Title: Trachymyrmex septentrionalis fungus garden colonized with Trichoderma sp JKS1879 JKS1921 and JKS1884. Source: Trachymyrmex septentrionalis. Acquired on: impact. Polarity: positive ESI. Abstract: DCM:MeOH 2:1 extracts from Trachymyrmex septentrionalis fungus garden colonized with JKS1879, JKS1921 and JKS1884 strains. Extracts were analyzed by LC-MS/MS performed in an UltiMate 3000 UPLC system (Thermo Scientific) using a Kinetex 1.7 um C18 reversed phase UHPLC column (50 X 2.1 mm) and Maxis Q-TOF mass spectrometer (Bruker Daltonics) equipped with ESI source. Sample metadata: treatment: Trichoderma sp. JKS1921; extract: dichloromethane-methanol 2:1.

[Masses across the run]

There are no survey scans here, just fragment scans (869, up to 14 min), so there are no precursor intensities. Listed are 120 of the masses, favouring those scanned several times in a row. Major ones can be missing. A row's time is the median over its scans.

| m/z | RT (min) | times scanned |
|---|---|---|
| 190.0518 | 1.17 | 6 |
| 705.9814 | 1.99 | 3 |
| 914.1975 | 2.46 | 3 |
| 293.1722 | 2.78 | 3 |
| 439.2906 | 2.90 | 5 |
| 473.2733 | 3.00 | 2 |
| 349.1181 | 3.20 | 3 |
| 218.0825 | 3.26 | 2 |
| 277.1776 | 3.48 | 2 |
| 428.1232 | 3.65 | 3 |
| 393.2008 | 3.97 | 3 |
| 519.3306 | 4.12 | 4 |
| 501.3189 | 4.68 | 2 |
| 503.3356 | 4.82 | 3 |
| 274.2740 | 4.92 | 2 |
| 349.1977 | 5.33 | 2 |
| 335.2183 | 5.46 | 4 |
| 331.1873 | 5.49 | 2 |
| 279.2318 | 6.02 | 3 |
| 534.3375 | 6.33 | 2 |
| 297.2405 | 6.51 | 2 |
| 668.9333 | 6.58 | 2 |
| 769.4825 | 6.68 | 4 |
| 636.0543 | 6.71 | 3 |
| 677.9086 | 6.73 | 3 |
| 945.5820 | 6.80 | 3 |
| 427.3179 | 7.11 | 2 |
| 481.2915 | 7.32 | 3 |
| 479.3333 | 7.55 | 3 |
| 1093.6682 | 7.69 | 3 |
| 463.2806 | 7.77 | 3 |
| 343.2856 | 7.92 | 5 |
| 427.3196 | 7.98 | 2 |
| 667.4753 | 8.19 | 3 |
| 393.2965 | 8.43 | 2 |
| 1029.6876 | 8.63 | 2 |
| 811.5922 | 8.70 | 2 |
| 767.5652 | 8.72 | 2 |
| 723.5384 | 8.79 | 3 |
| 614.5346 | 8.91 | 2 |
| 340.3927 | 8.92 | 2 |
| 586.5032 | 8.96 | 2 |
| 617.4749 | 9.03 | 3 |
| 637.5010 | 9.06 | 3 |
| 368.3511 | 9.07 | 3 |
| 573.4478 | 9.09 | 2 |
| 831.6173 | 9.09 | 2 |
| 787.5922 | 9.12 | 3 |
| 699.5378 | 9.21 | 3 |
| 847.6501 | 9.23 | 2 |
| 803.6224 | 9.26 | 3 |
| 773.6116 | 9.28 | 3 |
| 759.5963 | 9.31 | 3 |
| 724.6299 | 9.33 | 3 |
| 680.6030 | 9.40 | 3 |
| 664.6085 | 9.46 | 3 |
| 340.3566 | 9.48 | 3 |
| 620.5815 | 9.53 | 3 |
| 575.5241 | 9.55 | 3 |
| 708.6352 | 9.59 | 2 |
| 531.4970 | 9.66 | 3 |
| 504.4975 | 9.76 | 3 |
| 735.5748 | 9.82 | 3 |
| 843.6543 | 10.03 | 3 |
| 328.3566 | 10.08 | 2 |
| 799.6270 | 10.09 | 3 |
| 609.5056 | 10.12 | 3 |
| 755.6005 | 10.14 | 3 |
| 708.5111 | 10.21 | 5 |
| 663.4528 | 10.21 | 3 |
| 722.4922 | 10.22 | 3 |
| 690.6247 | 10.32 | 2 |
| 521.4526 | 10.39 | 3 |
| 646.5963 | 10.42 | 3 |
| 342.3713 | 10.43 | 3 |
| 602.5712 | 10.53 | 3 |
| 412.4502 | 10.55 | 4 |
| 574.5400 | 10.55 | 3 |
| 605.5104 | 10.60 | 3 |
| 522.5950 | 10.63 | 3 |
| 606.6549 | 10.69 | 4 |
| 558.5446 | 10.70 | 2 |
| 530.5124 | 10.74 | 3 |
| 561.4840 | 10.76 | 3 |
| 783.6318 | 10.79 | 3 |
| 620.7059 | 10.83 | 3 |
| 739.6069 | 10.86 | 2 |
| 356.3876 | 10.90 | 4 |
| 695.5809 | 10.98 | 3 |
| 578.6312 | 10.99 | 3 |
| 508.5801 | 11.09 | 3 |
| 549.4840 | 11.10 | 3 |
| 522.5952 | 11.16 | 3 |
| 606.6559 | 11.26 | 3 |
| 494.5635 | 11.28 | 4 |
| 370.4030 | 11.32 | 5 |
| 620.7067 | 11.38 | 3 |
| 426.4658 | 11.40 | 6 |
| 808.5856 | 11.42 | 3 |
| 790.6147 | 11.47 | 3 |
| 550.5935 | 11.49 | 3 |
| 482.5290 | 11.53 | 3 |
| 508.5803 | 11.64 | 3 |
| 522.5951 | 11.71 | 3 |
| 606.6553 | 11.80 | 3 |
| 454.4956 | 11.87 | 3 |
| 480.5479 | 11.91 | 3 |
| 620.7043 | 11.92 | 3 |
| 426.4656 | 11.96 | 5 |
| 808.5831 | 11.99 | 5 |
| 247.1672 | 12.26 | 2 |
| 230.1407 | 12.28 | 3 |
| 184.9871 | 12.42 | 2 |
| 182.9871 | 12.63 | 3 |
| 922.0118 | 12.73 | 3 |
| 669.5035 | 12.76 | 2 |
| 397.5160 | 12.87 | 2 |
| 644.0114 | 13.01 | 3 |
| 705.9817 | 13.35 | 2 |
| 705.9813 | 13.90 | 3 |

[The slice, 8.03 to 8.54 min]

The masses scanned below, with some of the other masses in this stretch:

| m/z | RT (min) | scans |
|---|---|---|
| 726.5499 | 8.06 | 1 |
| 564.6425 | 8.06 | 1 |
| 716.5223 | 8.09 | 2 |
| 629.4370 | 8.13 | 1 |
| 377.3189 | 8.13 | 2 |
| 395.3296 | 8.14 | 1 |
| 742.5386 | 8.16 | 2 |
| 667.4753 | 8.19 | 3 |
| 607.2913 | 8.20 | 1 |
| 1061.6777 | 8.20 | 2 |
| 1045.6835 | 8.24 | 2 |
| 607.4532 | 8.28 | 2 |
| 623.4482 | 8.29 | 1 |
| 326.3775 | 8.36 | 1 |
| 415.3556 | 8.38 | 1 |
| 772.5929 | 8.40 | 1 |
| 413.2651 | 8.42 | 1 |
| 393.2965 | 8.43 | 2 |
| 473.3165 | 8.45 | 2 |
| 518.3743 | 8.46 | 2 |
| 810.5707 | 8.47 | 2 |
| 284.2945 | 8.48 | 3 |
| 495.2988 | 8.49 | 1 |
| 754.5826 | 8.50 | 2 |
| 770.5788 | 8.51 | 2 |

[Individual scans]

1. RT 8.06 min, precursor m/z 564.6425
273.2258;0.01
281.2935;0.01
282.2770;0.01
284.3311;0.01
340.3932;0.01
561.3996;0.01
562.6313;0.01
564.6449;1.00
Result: Ion formula probably C39H82N+.

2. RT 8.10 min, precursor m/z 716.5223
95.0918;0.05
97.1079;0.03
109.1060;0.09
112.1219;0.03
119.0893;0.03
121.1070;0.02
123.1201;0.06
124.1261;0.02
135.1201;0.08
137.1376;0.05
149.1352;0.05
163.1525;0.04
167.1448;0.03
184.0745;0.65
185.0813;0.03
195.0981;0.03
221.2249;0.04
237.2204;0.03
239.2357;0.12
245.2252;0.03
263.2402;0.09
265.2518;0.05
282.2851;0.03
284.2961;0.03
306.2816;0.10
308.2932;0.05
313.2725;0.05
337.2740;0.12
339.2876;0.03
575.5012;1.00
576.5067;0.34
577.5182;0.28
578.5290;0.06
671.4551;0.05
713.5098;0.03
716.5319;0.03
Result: Ion formula C39H75NO8P+; adduct and structure open. Likely class: Glycerophospholipids.
Fragment ions:
- 184.0745 = C5H15NO4P+
- 263.2402 = C18H31O+
- 306.2816 = C20H36NO+
- 337.2740 = C21H37O3+
- 716.5319 = precursor

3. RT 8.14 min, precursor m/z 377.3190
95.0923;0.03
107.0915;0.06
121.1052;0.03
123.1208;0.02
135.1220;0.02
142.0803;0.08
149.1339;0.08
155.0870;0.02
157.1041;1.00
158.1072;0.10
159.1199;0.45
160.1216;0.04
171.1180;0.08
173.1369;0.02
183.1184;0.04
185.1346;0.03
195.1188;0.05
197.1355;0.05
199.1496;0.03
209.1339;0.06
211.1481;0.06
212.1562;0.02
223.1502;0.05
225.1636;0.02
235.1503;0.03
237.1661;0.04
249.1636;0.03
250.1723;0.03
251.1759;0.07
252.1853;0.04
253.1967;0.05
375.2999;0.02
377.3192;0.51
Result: Ion formula probably C28H41+. Another ion of the same compound would help confirm this. Much of the strong signal is not assigned to this ion.

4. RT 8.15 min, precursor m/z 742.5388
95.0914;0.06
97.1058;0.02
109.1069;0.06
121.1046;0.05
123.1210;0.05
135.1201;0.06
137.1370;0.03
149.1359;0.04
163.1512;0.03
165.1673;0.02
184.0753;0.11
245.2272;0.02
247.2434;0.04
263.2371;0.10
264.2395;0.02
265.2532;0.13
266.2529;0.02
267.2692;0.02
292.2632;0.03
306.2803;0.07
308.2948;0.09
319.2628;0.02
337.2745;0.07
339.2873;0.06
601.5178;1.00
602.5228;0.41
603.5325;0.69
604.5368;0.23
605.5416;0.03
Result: Ion formula C41H77NO8P+; adduct and structure open. Likely class: Glycerophospholipids.
Fragment ions:
- 247.2434 = C18H31+
- 263.2371 = C18H31O+
- 265.2532 = C18H33O+
- 306.2803 = C20H36NO+
- 308.2948 = C20H38NO+
- 337.2745 = C21H37O3+

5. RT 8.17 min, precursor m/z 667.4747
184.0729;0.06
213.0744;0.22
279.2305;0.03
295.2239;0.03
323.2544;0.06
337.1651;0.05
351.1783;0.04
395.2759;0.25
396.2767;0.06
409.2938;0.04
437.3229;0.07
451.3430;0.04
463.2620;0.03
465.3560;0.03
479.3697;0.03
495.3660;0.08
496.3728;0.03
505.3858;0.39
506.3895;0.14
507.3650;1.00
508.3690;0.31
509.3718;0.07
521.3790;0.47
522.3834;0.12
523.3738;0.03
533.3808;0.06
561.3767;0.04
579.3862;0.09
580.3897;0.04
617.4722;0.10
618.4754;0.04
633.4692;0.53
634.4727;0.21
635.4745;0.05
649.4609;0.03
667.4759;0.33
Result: C36H68NaO9+; most likely C36H68O9 as [M+Na]+. No structure assigned.
Fragment ions:
- 213.0744 = C8H14NaO5+
- 395.2759 = C21H40NaO5+
- 409.2938 = C22H42NaO5+
- 437.3229 = C24H46NaO5+
- 495.3660 = C27H52NaO6+
- 505.3858 = C29H54NaO5+
- 507.3650 = C28H52NaO6+
- 533.3808 = C30H54NaO6+
- 579.3862 = C31H56NaO8+
- 667.4759 = precursor

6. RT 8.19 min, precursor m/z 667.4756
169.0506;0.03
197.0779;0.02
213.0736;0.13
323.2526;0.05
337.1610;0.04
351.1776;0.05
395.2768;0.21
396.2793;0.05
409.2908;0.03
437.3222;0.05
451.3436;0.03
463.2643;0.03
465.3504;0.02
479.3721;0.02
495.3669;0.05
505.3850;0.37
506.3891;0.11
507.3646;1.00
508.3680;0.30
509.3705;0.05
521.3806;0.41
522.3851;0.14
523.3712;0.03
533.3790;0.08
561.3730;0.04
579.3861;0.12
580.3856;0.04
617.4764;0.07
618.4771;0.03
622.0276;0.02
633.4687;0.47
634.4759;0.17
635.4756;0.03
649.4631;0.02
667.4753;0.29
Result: C36H68NaO9+; most likely C36H68O9 as [M+Na]+. No structure assigned.
Fragment ions:
- 213.0736 = C8H14NaO5+
- 395.2768 = C21H40NaO5+
- 507.3646 = C28H52NaO6+
- 521.3806 = C29H54NaO6+
- 579.3861 = C31H56NaO8+
- 667.4753 = precursor

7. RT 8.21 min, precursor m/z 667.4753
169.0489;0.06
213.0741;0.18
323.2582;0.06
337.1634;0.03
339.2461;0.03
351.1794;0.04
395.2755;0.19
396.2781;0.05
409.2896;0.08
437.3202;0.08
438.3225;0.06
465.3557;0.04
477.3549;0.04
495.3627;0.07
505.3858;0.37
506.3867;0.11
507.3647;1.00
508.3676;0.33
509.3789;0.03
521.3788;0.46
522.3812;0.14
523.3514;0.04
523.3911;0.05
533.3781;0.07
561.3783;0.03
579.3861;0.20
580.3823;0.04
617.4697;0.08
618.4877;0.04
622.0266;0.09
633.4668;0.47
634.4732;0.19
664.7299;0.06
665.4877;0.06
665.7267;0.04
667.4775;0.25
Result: C36H68NaO9+; most likely C36H68O9 as [M+Na]+. No structure assigned.

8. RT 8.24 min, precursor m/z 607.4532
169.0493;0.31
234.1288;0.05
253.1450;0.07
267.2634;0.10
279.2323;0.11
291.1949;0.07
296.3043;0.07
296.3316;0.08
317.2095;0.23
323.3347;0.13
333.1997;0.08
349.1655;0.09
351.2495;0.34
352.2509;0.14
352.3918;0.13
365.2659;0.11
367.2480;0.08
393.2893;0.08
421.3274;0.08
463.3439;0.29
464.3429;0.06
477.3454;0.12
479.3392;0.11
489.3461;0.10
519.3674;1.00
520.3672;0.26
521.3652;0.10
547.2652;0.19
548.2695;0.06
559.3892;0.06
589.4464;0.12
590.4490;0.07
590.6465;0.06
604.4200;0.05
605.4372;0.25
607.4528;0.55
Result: C34H64NaO7+; most likely C34H64O7 as [M+Na]+. No structure assigned. A better scan would help confirm this.
Fragment ions:
- 253.1450 = C14H21O4+
- 317.2095 = C18H30NaO3+
- 323.3347 = C22H43O+
- 365.2659 = C20H38NaO4+
- 393.2893 = C20H41O7+
- 463.3439 = C26H48NaO5+
- 479.3392 = C26H48NaO6+
- 519.3674 = C29H52NaO6+
- 589.4464 = C34H62NaO6+
- 607.4528 = precursor

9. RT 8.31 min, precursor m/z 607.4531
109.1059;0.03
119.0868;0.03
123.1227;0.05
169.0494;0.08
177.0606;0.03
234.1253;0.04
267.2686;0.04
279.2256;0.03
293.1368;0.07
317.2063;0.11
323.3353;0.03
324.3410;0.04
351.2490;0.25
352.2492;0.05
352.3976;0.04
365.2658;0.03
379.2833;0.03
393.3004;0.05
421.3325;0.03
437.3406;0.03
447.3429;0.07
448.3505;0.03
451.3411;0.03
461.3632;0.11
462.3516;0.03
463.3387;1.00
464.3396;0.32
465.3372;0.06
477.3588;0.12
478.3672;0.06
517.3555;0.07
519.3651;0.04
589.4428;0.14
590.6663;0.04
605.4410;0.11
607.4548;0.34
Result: C34H64NaO7+; most likely C34H64O7 as [M+Na]+. No structure assigned.
Fragment ions:
- 267.2686 = C18H35O+
- 293.1368 = C14H22NaO5+
- 461.3632 = C27H50NaO4+
- 463.3387 = C26H48NaO5+
- 477.3588 = C27H50NaO5+
- 519.3651 = C29H52NaO6+
- 589.4428 = C34H62NaO6+
- 607.4548 = precursor

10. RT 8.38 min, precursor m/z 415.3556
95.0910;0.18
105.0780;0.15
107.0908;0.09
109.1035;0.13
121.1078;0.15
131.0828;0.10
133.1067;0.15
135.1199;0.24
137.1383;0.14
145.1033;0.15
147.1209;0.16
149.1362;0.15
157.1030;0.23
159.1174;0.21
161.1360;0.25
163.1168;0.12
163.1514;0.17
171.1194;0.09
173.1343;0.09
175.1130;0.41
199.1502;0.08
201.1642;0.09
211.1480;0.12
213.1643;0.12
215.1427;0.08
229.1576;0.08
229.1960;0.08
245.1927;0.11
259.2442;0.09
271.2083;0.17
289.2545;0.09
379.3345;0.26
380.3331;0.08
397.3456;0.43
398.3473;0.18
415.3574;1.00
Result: Ion formula C28H47O2+; adduct and structure open.

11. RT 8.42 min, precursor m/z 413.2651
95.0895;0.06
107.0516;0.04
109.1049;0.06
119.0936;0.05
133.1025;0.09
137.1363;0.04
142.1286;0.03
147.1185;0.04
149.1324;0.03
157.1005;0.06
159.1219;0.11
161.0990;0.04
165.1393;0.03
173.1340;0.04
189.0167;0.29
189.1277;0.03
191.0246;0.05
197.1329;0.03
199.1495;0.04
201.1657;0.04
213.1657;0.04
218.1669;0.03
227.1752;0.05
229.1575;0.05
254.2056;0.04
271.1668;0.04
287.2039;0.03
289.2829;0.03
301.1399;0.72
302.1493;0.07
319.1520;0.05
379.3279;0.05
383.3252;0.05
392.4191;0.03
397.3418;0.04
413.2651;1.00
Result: Ion formula C24H38NaO4+; adduct and structure open.

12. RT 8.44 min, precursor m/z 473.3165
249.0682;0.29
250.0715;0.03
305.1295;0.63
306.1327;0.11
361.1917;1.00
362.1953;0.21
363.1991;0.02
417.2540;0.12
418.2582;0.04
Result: Tentative formulas, best first: C31H41N2O2+ 0.15. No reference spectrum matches.

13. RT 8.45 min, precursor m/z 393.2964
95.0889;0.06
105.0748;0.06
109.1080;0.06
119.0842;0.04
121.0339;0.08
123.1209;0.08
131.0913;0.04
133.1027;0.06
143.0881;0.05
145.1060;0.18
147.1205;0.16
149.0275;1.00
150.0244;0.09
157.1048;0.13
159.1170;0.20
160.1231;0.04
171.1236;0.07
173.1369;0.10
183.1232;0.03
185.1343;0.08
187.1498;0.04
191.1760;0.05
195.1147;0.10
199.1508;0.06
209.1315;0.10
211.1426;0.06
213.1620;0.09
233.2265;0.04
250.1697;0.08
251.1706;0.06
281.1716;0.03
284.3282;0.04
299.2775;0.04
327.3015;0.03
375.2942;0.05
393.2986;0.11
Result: Ion formula probably C22H42NaO4+. The call may need more than this one scan. Much of the strong signal is not assigned to this ion.

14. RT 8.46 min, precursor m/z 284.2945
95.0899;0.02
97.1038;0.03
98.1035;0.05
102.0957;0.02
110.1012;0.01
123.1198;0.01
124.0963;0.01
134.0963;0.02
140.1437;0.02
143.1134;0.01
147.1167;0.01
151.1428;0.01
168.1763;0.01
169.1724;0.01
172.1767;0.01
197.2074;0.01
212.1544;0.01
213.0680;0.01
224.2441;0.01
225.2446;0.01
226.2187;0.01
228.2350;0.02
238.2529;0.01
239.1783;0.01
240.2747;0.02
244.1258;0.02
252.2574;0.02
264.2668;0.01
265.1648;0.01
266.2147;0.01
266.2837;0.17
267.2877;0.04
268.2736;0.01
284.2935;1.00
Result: Precursor loses C4H8 to 228.2350. Tentative formulas, best first: C18H38NO+ 0.88. The first would be C18H37NO as [M+H]+. Under C18H38NO+: assigned ions: 266.2837 C18H36N+, 238.2529 C16H32N+, 228.2350 C14H30NO+, 226.2187 C14H28NO+, 168.1763 C11H22N+, 140.1437 C9H18N+. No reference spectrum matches.

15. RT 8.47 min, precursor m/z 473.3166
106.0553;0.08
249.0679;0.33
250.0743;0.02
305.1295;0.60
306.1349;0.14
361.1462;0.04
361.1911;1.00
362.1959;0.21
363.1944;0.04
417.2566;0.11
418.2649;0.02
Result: C29H46O3P+; most likely C29H45O3P as [M+H]+. No structure assigned.

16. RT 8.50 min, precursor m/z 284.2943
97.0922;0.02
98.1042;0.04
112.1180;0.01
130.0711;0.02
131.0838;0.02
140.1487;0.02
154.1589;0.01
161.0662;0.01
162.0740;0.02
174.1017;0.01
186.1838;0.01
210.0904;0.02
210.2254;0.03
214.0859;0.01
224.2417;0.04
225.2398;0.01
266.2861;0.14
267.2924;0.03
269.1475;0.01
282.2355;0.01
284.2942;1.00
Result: C18H38NO+; most likely C18H37NO as [M+H]+. No structure assigned.

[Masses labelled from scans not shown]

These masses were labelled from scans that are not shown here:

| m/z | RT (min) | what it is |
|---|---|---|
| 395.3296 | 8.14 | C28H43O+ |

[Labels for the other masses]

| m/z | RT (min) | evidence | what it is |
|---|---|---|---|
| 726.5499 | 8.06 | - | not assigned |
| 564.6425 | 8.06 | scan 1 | tentatively C39H82N+ |
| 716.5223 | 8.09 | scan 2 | C39H75NO8P+ |
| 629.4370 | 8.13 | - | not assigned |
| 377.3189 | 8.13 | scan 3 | tentatively C28H41+ (the spectrum may be mixed) |
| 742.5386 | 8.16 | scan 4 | C41H77NO8P+ |
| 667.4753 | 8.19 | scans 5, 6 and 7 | probably C36H68O9 [M+Na]+ |
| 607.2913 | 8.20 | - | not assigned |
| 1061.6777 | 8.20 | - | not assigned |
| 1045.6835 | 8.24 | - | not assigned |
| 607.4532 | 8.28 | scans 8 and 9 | probably C34H64O7 [M+Na]+ |
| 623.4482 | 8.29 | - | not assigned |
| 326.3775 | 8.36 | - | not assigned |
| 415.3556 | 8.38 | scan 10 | probably C28H47O2+ |
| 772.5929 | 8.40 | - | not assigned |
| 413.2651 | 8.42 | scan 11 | probably C24H38NaO4+ |
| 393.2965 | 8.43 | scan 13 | tentatively C22H42NaO4+ (the spectrum may be mixed) |
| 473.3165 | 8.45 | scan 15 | probably C29H45O3P [M+H]+ |
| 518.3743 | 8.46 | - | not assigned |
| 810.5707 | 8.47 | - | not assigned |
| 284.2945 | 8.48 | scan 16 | probably C18H37NO [M+H]+ |
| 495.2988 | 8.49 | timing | probably [M+Na]+ of the molecule that gives 473.3165 (C29H45O3P) |
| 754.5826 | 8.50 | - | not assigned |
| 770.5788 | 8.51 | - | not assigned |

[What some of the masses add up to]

- At 8.45 min, 2 masses probably come from one molecule, C29H45O3P: 473.3165 [M+H]+ and 495.2988 [M+Na]+.